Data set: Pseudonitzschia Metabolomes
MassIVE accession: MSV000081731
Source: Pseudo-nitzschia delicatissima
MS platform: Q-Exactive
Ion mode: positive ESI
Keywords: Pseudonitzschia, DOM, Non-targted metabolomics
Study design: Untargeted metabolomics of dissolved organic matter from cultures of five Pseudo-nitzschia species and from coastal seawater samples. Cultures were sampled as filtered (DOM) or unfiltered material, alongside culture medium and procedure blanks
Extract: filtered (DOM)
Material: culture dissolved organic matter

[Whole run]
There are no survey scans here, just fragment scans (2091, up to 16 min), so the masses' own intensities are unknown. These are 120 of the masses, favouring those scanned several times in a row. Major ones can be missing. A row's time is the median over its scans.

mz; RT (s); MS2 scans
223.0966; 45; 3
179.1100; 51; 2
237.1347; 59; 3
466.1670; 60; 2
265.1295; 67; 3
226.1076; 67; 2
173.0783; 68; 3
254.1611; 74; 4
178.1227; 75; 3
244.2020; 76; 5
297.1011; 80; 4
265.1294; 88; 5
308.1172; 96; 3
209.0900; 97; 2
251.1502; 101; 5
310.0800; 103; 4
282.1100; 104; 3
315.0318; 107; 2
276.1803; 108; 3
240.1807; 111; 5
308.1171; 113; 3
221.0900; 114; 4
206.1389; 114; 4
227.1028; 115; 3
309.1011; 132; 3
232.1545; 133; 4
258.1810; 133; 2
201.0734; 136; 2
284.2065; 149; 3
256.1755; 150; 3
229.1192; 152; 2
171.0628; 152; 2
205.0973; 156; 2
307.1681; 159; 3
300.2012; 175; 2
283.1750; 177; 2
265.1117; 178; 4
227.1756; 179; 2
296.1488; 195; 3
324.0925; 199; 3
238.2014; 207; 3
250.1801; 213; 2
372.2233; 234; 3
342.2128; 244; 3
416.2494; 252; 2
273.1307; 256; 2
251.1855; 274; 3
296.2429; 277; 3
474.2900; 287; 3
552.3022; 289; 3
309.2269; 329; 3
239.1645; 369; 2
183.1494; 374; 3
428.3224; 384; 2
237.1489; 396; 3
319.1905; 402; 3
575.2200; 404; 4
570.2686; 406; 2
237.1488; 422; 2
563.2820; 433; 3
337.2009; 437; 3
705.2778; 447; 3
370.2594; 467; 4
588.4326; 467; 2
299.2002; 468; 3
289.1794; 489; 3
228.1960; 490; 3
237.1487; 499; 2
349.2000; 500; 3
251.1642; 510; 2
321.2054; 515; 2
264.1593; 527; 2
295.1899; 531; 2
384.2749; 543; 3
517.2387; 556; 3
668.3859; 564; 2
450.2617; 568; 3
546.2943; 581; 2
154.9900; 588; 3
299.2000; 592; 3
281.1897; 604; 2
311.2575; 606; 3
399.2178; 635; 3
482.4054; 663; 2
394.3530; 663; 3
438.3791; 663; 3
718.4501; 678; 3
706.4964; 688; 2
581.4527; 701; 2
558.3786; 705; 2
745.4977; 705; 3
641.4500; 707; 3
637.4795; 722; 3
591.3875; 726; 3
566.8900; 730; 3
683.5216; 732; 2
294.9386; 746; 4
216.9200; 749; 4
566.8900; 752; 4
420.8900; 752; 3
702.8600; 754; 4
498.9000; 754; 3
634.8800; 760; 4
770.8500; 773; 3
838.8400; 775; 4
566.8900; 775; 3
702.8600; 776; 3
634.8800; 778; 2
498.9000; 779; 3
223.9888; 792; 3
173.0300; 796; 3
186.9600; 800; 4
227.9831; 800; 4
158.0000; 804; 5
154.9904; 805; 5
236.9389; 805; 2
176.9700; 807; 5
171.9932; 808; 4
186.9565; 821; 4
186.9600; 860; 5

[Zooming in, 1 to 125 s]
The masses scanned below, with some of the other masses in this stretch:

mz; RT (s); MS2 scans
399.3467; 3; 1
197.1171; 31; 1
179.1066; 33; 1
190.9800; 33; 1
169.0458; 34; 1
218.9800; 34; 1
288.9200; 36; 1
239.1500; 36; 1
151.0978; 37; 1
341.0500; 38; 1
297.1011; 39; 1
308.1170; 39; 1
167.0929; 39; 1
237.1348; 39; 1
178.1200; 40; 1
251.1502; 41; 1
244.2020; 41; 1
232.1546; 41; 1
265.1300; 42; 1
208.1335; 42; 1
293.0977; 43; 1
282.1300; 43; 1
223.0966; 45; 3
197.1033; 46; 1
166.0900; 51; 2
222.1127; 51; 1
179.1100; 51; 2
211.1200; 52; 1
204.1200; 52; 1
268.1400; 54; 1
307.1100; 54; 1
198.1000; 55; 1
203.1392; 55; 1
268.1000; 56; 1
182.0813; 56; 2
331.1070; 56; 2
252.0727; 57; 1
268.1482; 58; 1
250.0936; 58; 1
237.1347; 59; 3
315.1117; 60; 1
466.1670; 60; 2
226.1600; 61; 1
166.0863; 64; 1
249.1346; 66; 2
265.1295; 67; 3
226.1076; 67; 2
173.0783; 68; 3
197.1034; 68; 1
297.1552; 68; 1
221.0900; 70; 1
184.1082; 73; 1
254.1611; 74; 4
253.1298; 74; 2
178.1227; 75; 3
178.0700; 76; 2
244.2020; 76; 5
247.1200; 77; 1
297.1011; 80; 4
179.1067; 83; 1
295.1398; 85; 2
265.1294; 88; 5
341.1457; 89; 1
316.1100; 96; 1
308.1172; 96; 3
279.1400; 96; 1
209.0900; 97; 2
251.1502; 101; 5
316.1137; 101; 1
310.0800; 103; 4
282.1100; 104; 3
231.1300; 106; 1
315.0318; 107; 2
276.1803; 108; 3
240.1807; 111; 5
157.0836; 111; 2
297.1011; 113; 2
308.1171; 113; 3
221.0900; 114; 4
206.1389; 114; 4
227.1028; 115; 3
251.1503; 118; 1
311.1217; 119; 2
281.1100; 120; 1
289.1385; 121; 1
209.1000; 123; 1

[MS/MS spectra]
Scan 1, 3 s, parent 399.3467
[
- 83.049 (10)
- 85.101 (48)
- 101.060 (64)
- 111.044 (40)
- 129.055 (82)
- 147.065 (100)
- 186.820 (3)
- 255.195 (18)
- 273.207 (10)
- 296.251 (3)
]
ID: Ion C24H47O4+, likely [M+H]+ of C24H46O4; structure open. (p = 0.99). Likely class: Fatty Acyls.
Ranked candidates for C24H46O4 [M+H]+:
- 0.20 bis(7-methyloctyl) hexanedioate, CC(C)CCCCCCOC(=O)CCCCC(=O)OCCCCCCC(C)C
- 0.04 dinonyl hexanedioate, CCCCCCCCCOC(=O)CCCCC(=O)OCCCCCCCCC
- 0.76 something else
Assigned peaks:
- 273.207 = C15H29O4+
- 255.195 = C15H27O3+
- 147.065 = C6H11O4+
- 129.055 = C6H9O3+
- 111.044 = C6H7O2+
- 101.060 = C5H9O2+
- 85.101 = C6H13+
- 83.049 = C5H7O+

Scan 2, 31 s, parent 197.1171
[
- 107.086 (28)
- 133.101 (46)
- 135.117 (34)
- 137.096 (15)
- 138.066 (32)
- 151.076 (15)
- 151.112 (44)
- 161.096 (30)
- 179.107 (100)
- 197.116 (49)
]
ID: Tentative: Loliolide (C11H16O3, [M+H]+), CC1(C)CC(O)CC2(C)OC(=O)C=C12, or a close isomer. Belongs to Organoheterocyclic compounds > Benzofurans.
Assigned peaks:
- 197.116 = C11H17O3+ (precursor)
- 179.107 = C11H15O2+ (loss of H2O)
- 161.096 = C11H13O+ (loss of 2 H2O)
- 151.112 = C10H15O+ (loss of CH2O2)
- 151.076 = C9H11O2+ (loss of C2H6O)
- 137.096 = C9H13O+ (loss of C2H4O2)
- 135.117 = C10H15+ (loss of CH2O3)
- 133.101 = C10H13+ (loss of CH2O2 + H2O)
- 107.086 = C8H11+ (loss of C3H6O3)

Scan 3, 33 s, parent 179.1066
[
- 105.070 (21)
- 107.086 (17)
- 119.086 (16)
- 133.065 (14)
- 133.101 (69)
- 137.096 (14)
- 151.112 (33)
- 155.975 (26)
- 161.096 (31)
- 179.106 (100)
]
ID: Composition C11H15O2+; not identified further. (p = 1.00).
Assigned peaks:
- 179.106 = C11H15O2+ (precursor)
- 161.096 = C11H13O+ (loss of H2O)
- 151.112 = C10H15O+ (loss of CO)
- 137.096 = C9H13O+ (loss of C2H2O)
- 133.101 = C10H13+ (loss of CH2O2)
- 133.065 = C9H9O+ (loss of C2H6O)
- 119.086 = C9H11+ (loss of C2H4O2)
- 107.086 = C8H11+ (loss of C3H4O2)
- 105.070 = C8H9+ (loss of C3H6O2)

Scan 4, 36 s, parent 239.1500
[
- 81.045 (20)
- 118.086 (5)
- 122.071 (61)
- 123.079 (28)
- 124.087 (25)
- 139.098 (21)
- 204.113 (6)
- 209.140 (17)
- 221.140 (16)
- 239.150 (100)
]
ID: Composition C11H19N4O2+; not identified further. (p = 0.99). Likely class: Diazines.
Assigned peaks:
- 239.150 = C11H19N4O2+ (precursor)
- 209.140 = C10H17N4O+ (loss of CH2O)
- 204.113 = C11H14N3O+ (loss of H2O + NH3)
- 139.098 = C6H11N4+
- 124.087 = C6H10N3+
- 123.079 = C6H9N3+•
- 122.071 = C6H8N3+
- 118.086 = C5H12NO2+
- 81.045 = C4H5N2+

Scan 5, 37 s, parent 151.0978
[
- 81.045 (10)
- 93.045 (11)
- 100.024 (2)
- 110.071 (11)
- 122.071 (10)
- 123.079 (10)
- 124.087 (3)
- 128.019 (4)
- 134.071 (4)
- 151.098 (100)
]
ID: Composition C7H11N4+; not identified further. (p = 1.00).
Assigned peaks:
- 151.098 = C7H11N4+ (precursor)
- 134.071 = C7H8N3+ (loss of NH3)
- 124.087 = C6H10N3+ (loss of HCN)
- 123.079 = C6H9N3+•
- 122.071 = C6H8N3+ (loss of CH3N)
- 110.071 = C5H8N3+ (loss of C2H3N)
- 93.045 = C5H5N2+ (loss of C2H6N2)
- 81.045 = C4H5N2+ (loss of C3H6N2)

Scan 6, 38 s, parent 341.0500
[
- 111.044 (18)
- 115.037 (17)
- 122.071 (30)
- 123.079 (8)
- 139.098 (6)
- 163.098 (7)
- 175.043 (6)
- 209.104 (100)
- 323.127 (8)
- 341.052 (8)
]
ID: Ion formula probably C9H18NaO10S+.

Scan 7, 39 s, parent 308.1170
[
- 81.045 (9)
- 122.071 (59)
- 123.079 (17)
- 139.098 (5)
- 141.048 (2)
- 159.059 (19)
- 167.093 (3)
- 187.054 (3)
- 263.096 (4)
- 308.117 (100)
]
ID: Composition C13H18N5O2S+; not identified further. (p = 0.91).
Assigned peaks:
- 308.117 = C13H18N5O2S+ (precursor)
- 263.096 = C12H15N4OS+ (loss of CH3NO)
- 187.054 = C7H11N2O2S+
- 167.093 = C7H11N4O+
- 159.059 = C6H11N2OS+
- 141.048 = C6H9N2S+
- 139.098 = C6H11N4+
- 123.079 = C6H9N3+•
- 122.071 = C6H8N3+
- 81.045 = C4H5N2+

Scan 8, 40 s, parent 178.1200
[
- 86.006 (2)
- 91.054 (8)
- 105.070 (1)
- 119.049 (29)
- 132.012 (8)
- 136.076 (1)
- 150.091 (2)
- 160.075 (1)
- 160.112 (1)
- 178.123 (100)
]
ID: Composition C11H16NO+; not identified further. (p = 0.92).
Assigned peaks:
- 178.123 = C11H16NO+ (precursor)
- 160.112 = C11H14N+ (loss of H2O)
- 150.091 = C9H12NO+ (loss of C2H4)
- 119.049 = C8H7O+ (loss of C3H9N)
- 105.070 = C8H9+ (loss of C3H7NO)
- 91.054 = C7H7+ (loss of C4H9NO)

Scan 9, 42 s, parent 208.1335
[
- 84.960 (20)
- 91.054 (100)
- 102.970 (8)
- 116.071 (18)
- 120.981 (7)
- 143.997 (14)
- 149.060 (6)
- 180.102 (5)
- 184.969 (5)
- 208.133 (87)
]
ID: Composition C12H18NO2+; not identified further. (p = 0.99).
Assigned peaks:
- 208.133 = C12H18NO2+ (precursor)
- 180.102 = C10H14NO2+ (loss of C2H4)
- 149.060 = C9H9O2+ (loss of C3H9N)
- 116.071 = C5H10NO2+ (loss of C7H8)
- 91.054 = C7H7+

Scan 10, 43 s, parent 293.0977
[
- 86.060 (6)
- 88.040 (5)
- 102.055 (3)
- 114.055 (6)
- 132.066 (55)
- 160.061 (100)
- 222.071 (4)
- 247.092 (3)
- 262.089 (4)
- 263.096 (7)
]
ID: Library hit: EDTA; C10H16N2O8; [M+H]+; O=C(O)CN(CCN(CC(=O)O)CC(=O)O)CC(=O)O. Class: Organic acids and derivatives > Carboxylic acids and derivatives.
Assigned peaks:
- 247.092 = C9H15N2O6+ (loss of CH2O2)
- 160.061 = C6H10NO4+ from *CCN(CC(=O)O)CC(=O)O
- 132.066 = C5H10NO3+
- 114.055 = C5H8NO2+
- 102.055 = C4H8NO2+
- 88.040 = C3H6NO2+
- 86.060 = C4H8NO+

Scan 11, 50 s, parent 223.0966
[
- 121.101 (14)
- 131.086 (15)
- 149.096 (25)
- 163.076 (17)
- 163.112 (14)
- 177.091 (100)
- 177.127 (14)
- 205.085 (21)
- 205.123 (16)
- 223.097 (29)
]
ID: Composition C12H15O4+; not identified further. (p = 1.00).
Assigned peaks:
- 223.097 = C12H15O4+ (precursor)
- 205.085 = C12H13O3+ (loss of H2O)
- 177.091 = C11H13O2+ (loss of CH2O2)
- 163.076 = C10H11O2+ (loss of C2H4O2)
- 149.096 = C10H13O+ (loss of C2H2O3)
- 131.086 = C10H11+ (loss of C2H4O4)
- 121.101 = C9H13+

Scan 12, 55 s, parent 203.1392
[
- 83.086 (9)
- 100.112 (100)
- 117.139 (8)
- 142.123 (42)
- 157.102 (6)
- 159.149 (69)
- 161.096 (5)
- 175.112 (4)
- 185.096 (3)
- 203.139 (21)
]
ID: Ion C9H19N2O3+, likely [M+H]+ of C9H18N2O3; structure open. (p = 0.97). Likely class: Carboxylic acids and derivatives.
Ranked candidates for C9H18N2O3 [M+H]+:
- 0.10 6-acetamidohexylcarbamic acid, CC(=O)NCCCCCCNC(=O)O (in silico)
- 0.90 something else
Assigned peaks:
- 203.139 = C9H19N2O3+ (precursor)
- 159.149 = C8H19N2O+ (loss of CO2)
- 142.123 = C8H16NO+ (loss of CH3NO2)
- 117.139 = C6H17N2+ (loss of C3H2O3)
- 100.112 = C6H14N+
- 83.086 = C6H11+

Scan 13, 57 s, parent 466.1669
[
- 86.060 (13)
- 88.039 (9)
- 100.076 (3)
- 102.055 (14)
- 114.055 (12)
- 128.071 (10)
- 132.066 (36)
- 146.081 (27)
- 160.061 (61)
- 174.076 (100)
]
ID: Composition C17H28N3O12+; not identified further. (p = 0.97). Likely class: Carboxylic acids and derivatives.
Assigned peaks:
- 174.076 = C7H12NO4+
- 160.061 = C6H10NO4+
- 146.081 = C6H12NO3+
- 132.066 = C5H10NO3+
- 128.071 = C6H10NO2+
- 114.055 = C5H8NO2+
- 102.055 = C4H8NO2+
- 88.039 = C3H6NO2+
- 86.060 = C4H8NO+

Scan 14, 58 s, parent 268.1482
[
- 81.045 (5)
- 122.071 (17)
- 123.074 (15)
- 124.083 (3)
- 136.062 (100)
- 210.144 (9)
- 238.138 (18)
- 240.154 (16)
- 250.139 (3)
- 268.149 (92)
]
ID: Ion formula probably C12H19N4O3+. What was isolated is the M+1 isotope of that ion.

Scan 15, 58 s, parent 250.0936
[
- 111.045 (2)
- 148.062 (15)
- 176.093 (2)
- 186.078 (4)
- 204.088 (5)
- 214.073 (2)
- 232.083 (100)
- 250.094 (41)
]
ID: Ion C10H12N5O3+, likely [M+H]+ of C10H11N5O3; structure open. (p = 0.97).
Ranked candidates for C10H11N5O3 [M+H]+:
- 0.08 O=C(O)C(=CCNc1ncnc2nc[nH]c12)CO (in silico)
- 0.06 8,5'-Cyclo-2'-deoxyadenosine, Nc1ncnc2c1nc1n2C2CC(O)C(O2)C1O
- 0.86 something else
Assigned peaks:
- 250.094 = C10H12N5O3+ (precursor)
- 232.083 = C10H10N5O2+ (loss of H2O)
- 204.088 = C9H10N5O+ (loss of CH2O2)
- 186.078 = C9H8N5+ (loss of CH2O2 + H2O)
- 148.062 = C6H6N5+

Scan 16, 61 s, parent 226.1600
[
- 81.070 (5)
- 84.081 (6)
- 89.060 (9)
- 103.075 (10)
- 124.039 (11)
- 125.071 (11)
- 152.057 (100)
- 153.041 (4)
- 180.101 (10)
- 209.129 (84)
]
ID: No confident formula. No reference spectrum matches.

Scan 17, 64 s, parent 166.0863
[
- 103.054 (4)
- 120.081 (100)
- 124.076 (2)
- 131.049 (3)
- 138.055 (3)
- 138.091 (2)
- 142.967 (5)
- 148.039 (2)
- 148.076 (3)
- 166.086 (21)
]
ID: Composition C9H12NO2+; not identified further. (p = 1.00).
Assigned peaks:
- 166.086 = C9H12NO2+ (precursor)
- 120.081 = C8H10N+ (loss of CH2O2)

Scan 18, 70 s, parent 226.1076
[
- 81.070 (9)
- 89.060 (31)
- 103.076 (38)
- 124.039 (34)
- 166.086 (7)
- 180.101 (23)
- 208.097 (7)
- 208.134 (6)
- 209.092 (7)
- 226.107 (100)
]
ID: Composition C11H16NO4+; not identified further. (p = 0.98).
Assigned peaks:
- 226.107 = C11H16NO4+ (precursor)
- 208.097 = C11H14NO3+ (loss of H2O)
- 180.101 = C10H14NO2+ (loss of CH2O2)
- 166.086 = C9H12NO2+ (loss of C2H4O2)
- 124.039 = C6H6NO2+
- 103.076 = C5H11O2+
- 89.060 = C4H9O2+
- 81.070 = C6H9+

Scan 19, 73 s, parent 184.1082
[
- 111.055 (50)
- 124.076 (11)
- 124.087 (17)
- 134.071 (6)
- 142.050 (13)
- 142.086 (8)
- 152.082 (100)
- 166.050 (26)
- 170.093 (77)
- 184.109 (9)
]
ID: Ion C8H14N3O2+, likely [M+H]+ of C8H13N3O2; structure open. (p = 0.95).
Assigned peaks:
- 184.109 = C8H14N3O2+ (precursor)
- 170.093 = C7H12N3O2+ (loss of CH2)
- 152.082 = C7H10N3O+ (loss of CH4O)
- 142.086 = C7H12NO2+ (loss of CH2N2)
- 134.071 = C7H8N3+
- 124.087 = C6H10N3+ (loss of C2H4O2)
- 124.076 = C7H10NO+ (loss of CH4N2O)
- 111.055 = C5H7N2O+ (loss of C3H7NO)

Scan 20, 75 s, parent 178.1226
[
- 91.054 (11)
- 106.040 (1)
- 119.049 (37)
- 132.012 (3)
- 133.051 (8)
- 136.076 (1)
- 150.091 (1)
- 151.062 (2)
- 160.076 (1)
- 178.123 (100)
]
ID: Composition C11H16NO+; not identified further. A better scan would help confirm this. (p = 0.97).
Assigned peaks:
- 178.123 = C11H16NO+ (precursor)
- 119.049 = C8H7O+ (loss of C3H9N)
- 91.054 = C7H7+ (loss of C4H9NO)

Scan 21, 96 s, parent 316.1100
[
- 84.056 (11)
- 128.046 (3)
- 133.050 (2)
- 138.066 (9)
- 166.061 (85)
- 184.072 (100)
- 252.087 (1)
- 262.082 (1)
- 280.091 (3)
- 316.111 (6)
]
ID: Low-mass fragments fit 138.066 C6H8N3O+, 84.056 C3H6N3+. No confident formula. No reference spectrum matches.

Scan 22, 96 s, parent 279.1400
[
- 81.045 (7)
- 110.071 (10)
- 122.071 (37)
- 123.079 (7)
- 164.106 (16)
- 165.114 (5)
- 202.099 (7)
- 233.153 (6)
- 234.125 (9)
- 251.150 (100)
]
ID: Low-mass fragments fit 122.071 C6H8N3+, 110.071 C5H8N3+. No confident formula. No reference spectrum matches.

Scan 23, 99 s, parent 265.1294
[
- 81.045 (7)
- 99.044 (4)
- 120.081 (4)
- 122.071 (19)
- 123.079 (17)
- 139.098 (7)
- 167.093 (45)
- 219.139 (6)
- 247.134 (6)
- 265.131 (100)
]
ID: Composition C12H17N4O3+; not identified further. A better scan would help confirm this. (p = 0.93).
Assigned peaks:
- 265.131 = C12H17N4O3+ (precursor)
- 167.093 = C7H11N4O+ (loss of C5H6O2)
- 139.098 = C6H11N4+
- 123.079 = C6H9N3+•
- 122.071 = C6H8N3+
- 120.081 = C8H10N+
- 99.044 = C5H7O2+
- 81.045 = C4H5N2+

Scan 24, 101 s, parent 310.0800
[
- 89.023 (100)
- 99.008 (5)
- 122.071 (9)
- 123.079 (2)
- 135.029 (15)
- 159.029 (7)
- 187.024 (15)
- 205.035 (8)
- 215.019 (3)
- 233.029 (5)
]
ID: Low-mass fragments fit 122.071 C6H8N3+, 89.023 C3H5O3+. Candidate ion formulas, none certain: C9H17N3O7P+ 0.31. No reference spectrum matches.

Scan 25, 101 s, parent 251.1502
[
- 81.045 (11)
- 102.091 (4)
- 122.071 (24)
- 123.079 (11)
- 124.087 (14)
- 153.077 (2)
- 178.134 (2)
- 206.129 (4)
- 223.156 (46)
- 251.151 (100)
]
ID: Ion C12H19N4O2+, likely [M+H]+ of C12H18N4O2; structure open. (p = 0.74). Likely class: Diazines.
Ranked candidates for C12H18N4O2 [M+H]+:
- 0.19 CC(=CCCO)N(C=O)Cc1cnc(C)nc1N
- 0.09 CCC(=O)C(C)N(C=O)Cc1cnc(C)nc1N (in silico)
- 0.72 something else
Assigned peaks:
- 251.151 = C12H19N4O2+ (precursor)
- 223.156 = C11H19N4O+ (loss of CO)
- 206.129 = C11H16N3O+ (loss of CH3NO)
- 124.087 = C6H10N3+
- 123.079 = C6H9N3+•
- 122.071 = C6H8N3+
- 102.091 = C5H12NO+
- 81.045 = C4H5N2+

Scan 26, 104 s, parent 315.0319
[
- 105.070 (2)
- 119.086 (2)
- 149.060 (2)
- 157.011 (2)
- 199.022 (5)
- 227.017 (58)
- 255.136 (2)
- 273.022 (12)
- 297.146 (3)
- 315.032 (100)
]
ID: Precursor loses C2H2O to 273.022. Candidate ion formulas, none certain: C16H11O5S+ 0.49. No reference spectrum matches.

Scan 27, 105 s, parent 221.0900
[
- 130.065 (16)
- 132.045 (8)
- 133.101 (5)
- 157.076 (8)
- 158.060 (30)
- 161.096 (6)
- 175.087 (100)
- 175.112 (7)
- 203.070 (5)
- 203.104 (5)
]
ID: No confident formula. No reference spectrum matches.

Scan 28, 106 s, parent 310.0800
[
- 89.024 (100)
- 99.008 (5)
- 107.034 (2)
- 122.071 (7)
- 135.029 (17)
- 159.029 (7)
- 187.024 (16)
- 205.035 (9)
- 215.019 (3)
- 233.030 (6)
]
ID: Low-mass fragments fit 122.071 C6H8N3+, 99.008 C4H3O3+, 89.024 C3H5O3+. Candidate ion formulas, none certain: C9H17N3O7P+ 0.34. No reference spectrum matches.

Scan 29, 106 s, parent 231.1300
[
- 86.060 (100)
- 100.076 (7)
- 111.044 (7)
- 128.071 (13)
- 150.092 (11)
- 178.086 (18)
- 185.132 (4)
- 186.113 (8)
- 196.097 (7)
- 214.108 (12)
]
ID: No confident formula. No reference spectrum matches.

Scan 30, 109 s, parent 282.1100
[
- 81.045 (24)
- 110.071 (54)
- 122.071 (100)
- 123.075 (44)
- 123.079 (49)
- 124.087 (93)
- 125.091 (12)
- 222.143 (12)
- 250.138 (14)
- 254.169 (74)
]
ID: Ion formula probably C12H17N4O2S+. What was isolated is the M+1 isotope of that ion. (p = 0.63)

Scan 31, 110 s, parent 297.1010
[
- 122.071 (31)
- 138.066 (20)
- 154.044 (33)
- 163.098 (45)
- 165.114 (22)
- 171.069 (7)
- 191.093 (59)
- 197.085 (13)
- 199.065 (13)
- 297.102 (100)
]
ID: Ion C12H17N4O3S+, likely [M+H]+ of C12H16N4O3S; structure open. (p = 0.73).
Assigned peaks:
- 297.102 = C12H17N4O3S+ (precursor)
- 199.065 = C7H11N4OS+ (loss of C5H6O2)
- 197.085 = C8H13N4S+
- 191.093 = C9H11N4O+
- 171.069 = C6H11N4S+
- 165.114 = C8H13N4+
- 163.098 = C8H11N4+
- 154.044 = C6H8N3S+
- 138.066 = C6H8N3O+
- 122.071 = C6H8N3+

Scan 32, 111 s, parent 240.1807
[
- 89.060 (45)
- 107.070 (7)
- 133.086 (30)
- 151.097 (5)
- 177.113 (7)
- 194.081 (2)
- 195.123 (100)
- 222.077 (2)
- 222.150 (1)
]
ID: Likely 3,6,9,12-Tetraoxatetradecan-1-ol, CCOCCOCCOCCOCCO (C10H22O5, [M+NH4]+). (p = 0.73). Likely class: Organooxygen compounds.
Ranked candidates for C10H22O5 [M+NH4]+:
- 0.73 3,6,9,12-Tetraoxatetradecan-1-ol, CCOCCOCCOCCOCCO
- 0.27 something else
Assigned peaks:
- 195.123 = C8H19O5+ (loss of C2H7N)
- 177.113 = C8H17O4+
- 151.097 = C6H15O4+ from *OCCOCCOCCO
- 107.070 = C4H11O3+ from *OCCOCCO
- 89.060 = C4H9O2+

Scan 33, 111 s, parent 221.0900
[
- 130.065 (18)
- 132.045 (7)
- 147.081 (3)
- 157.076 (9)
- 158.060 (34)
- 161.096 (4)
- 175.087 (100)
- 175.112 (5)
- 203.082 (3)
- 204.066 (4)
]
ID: Ion C11H13N2O3+, likely [M+H]+ of C11H12N2O3; structure open. (p = 0.86). Likely class: Carboxylic acids and derivatives.
Ranked candidates:
- 0.10 Oxindolylalanine, NC(CC1C(=O)Nc2ccccc21)C(=O)O as [M+H]+
- 0.06 2-hydroxy-tryptophan, NC(Cc1c(O)[nH]c2ccccc12)C(=O)O as [M+H]+
- 0.03 NC(Cc1cccc(CC(=O)NO)c1)C(=O)O as [M+H-H2O]+
- 0.81 something else
Assigned peaks:
- 204.066 = C11H10NO3+ (loss of NH3)
- 175.087 = C10H11N2O+ (loss of CH2O2)
- 158.060 = C10H8NO+ (loss of CH5NO2)
- 157.076 = C10H9N2+ (loss of CH2O2 + H2O)
- 132.045 = C8H6NO+ (loss of C3H7NO2)
- 130.065 = C9H8N+ (loss of C2H5NO3)

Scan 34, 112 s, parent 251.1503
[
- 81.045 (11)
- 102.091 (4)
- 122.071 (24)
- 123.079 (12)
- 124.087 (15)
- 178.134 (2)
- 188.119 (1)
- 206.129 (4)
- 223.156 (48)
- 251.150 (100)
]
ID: Ion C12H19N4O2+, likely [M+H]+ of C12H18N4O2; structure open. (p = 0.74). Likely class: Diazines.
Ranked candidates for C12H18N4O2 [M+H]+:
- 0.19 CC(=CCCO)N(C=O)Cc1cnc(C)nc1N
- 0.09 CCC(=O)C(C)N(C=O)Cc1cnc(C)nc1N (in silico)
- 0.72 something else
Assigned peaks:
- 251.150 = C12H19N4O2+ (precursor)
- 223.156 = C11H19N4O+ (loss of CO)
- 206.129 = C11H16N3O+ (loss of CH3NO)
- 124.087 = C6H10N3+
- 123.079 = C6H9N3+•
- 122.071 = C6H8N3+
- 102.091 = C5H12NO+
- 81.045 = C4H5N2+

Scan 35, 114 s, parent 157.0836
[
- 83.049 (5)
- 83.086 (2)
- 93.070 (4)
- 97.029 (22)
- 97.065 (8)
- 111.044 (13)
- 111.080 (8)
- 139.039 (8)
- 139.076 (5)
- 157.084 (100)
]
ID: Low-mass fragments fit 111.044 C6H7O2+, 97.029 C5H5O2+, 83.049 C5H7O+. No confident formula. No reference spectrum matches.

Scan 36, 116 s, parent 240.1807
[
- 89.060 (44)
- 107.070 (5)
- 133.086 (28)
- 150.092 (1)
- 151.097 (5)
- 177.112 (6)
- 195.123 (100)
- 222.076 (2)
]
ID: Likely 3,6,9,12-Tetraoxatetradecan-1-ol, CCOCCOCCOCCOCCO (C10H22O5, [M+NH4]+). (p = 0.73). Likely class: Organooxygen compounds.
Ranked candidates for C10H22O5 [M+NH4]+:
- 0.73 3,6,9,12-Tetraoxatetradecan-1-ol, CCOCCOCCOCCOCCO
- 0.27 something else
Assigned peaks:
- 195.123 = C8H19O5+ (loss of C2H7N)
- 177.112 = C8H17O4+
- 151.097 = C6H15O4+ from *OCCOCCOCCO
- 107.070 = C4H11O3+ from *OCCOCCO
- 89.060 = C4H9O2+

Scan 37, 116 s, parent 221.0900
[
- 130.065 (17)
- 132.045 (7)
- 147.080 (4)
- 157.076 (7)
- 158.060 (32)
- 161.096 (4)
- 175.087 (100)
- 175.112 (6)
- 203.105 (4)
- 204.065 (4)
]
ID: Ion C11H13N2O3+, likely [M+H]+ of C11H12N2O3; structure open. (p = 0.85). Likely class: Carboxylic acids and derivatives.
Ranked candidates:
- 0.10 Oxindolylalanine, NC(CC1C(=O)Nc2ccccc21)C(=O)O as [M+H]+
- 0.06 2-hydroxy-tryptophan, NC(Cc1c(O)[nH]c2ccccc12)C(=O)O as [M+H]+
- 0.03 NC(Cc1cccc(CC(=O)NO)c1)C(=O)O as [M+H-H2O]+
- 0.81 something else
Assigned peaks:
- 175.087 = C10H11N2O+ (loss of CH2O2)
- 158.060 = C10H8NO+ (loss of CH5NO2)
- 157.076 = C10H9N2+ (loss of CH2O2 + H2O)
- 132.045 = C8H6NO+ (loss of C3H7NO2)
- 130.065 = C9H8N+ (loss of C2H5NO3)

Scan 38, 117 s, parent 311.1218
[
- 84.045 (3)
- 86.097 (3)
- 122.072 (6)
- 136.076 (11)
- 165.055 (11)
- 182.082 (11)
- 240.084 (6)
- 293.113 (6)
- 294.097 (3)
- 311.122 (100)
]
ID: Low-mass fragments fit 136.076 C8H10NO+, 86.097 C5H12N+, 84.045 C4H6NO+. Often a marker: 136.076 (tyrosine immonium), 86.097 (leucine or isoleucine immonium), 84.045 (glutamate or glutamine fragment); isomers are possible. Candidate ion formulas, none certain: C12H20N2NaO6+ 0.23. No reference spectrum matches.

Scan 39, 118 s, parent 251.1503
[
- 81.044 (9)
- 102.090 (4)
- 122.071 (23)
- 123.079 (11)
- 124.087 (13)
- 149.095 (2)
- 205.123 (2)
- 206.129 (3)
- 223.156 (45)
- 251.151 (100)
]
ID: Ion C12H19N4O2+, likely [M+H]+ of C12H18N4O2; structure open. (p = 0.77). Likely class: Diazines.
Ranked candidates for C12H18N4O2 [M+H]+:
- 0.15 CC(=CCCO)N(C=O)Cc1cnc(C)nc1N
- 0.06 CCC(=O)C(C)N(C=O)Cc1cnc(C)nc1N (in silico)
- 0.79 something else
Assigned peaks:
- 251.151 = C12H19N4O2+ (precursor)
- 223.156 = C11H19N4O+ (loss of CO)
- 206.129 = C11H16N3O+ (loss of CH3NO)
- 149.095 = C10H13O+
- 124.087 = C6H10N3+
- 123.079 = C6H9N3+•
- 122.071 = C6H8N3+
- 81.044 = C4H5N2+

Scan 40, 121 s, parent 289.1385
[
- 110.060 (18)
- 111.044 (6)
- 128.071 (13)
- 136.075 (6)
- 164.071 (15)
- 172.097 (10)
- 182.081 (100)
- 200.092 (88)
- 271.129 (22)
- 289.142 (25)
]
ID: Ion C12H21N2O6+, likely [M+H]+ of C12H20N2O6; structure open. (p = 0.79). Likely class: Carboxylic acids and derivatives.
Ranked candidates for C12H20N2O6 [M+H]+:
- 0.35 CC(NC(=O)CCCCC(=O)NC(C)C(=O)O)C(=O)O
- 0.65 something else
Assigned peaks:
- 289.142 = C12H21N2O6+ (precursor)
- 271.129 = C12H19N2O5+ (loss of H2O)
- 200.092 = C9H14NO4+ (loss of C3H7NO2)
- 182.081 = C9H12NO3+
- 172.097 = C8H14NO3+
- 164.071 = C9H10NO2+
- 136.075 = C8H10NO+
- 128.071 = C6H10NO2+
- 111.044 = C6H7O2+
- 110.060 = C6H8NO+

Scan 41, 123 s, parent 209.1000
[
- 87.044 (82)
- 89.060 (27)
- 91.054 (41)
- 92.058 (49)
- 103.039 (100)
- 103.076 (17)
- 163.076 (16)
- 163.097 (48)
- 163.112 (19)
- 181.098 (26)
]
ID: Low-mass fragments fit 163.112 C11H15O+, 91.054 C7H7+. Often a marker: 91.054 (benzyl or tropylium); isomers are possible. No confident formula. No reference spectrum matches.

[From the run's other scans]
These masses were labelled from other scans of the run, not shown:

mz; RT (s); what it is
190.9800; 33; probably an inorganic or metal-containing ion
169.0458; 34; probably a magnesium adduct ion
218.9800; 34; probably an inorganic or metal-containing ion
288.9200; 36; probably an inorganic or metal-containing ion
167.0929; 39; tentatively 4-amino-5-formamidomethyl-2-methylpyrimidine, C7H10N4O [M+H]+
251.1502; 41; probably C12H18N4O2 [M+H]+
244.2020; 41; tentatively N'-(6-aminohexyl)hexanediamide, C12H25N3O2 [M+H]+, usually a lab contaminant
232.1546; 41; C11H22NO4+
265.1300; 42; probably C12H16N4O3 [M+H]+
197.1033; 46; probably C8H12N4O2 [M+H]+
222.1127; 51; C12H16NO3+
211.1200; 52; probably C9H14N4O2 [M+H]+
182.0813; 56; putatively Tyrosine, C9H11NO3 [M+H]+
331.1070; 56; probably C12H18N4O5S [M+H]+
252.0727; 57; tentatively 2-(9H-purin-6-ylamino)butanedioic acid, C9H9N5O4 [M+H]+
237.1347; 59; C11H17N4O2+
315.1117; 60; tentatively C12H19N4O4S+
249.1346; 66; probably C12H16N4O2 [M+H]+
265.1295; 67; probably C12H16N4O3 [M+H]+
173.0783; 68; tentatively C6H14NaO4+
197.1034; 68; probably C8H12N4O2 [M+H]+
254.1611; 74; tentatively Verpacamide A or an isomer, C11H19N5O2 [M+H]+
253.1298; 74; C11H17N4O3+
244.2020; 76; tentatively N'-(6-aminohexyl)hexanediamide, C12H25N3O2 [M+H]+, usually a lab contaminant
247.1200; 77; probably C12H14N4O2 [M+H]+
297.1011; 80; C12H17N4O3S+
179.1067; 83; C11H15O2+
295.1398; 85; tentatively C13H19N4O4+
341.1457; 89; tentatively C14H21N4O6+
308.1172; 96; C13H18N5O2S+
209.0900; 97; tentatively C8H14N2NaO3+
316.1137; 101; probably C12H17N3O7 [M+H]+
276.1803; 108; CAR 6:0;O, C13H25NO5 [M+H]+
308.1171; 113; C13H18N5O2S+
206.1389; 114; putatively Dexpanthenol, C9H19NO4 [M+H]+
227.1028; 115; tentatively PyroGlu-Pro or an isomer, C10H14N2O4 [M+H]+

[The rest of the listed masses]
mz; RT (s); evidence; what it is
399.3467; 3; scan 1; probably C24H46O4 [M+H]+
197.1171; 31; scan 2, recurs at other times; tentatively Loliolide or an isomer, C11H16O3 [M+H]+ (perhaps background, or a peak's tail)
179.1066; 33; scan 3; C11H15O2+
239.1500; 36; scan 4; C11H19N4O2+
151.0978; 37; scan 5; C7H11N4+
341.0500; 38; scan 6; tentatively C9H18NaO10S+
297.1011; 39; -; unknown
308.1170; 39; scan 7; C13H18N5O2S+
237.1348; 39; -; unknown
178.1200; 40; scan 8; C11H16NO+
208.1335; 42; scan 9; C12H18NO2+
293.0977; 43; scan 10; putatively EDTA, C10H16N2O8 [M+H]+, usually a lab contaminant
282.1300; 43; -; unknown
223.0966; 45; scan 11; C12H15O4+
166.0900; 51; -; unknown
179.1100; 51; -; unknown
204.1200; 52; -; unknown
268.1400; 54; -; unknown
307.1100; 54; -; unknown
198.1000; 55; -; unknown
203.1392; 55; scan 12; probably C9H18N2O3 [M+H]+
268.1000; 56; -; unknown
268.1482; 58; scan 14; perhaps an isotope peak of C12H19N4O3+
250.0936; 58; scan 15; probably C10H11N5O3 [M+H]+
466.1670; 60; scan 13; C17H28N3O12+
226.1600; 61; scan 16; unknown
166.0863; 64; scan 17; C9H12NO2+
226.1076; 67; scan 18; C11H16NO4+
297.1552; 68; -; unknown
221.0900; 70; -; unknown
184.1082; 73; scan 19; probably C8H13N3O2 [M+H]+
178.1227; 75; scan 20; probably C11H16NO+
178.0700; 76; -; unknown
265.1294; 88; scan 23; probably C12H17N4O3+
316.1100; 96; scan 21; unknown
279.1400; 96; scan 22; unknown
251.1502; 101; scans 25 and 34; probably C12H18N4O2 [M+H]+
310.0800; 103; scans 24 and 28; unknown
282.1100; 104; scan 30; perhaps an isotope peak of C12H17N4O2S+
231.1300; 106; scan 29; unknown
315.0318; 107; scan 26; unknown
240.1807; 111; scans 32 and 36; likely 3,6,9,12-Tetraoxatetradecan-1-ol, C10H22O5 [M+NH4]+, usually a lab contaminant
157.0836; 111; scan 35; unknown
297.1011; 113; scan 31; probably C12H16N4O3S [M+H]+
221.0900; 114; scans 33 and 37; probably C11H12N2O3 [M+H]+
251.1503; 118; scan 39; probably C12H18N4O2 [M+H]+
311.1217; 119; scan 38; unknown
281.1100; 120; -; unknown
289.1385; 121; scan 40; probably C12H20N2O6 [M+H]+
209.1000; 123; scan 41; unknown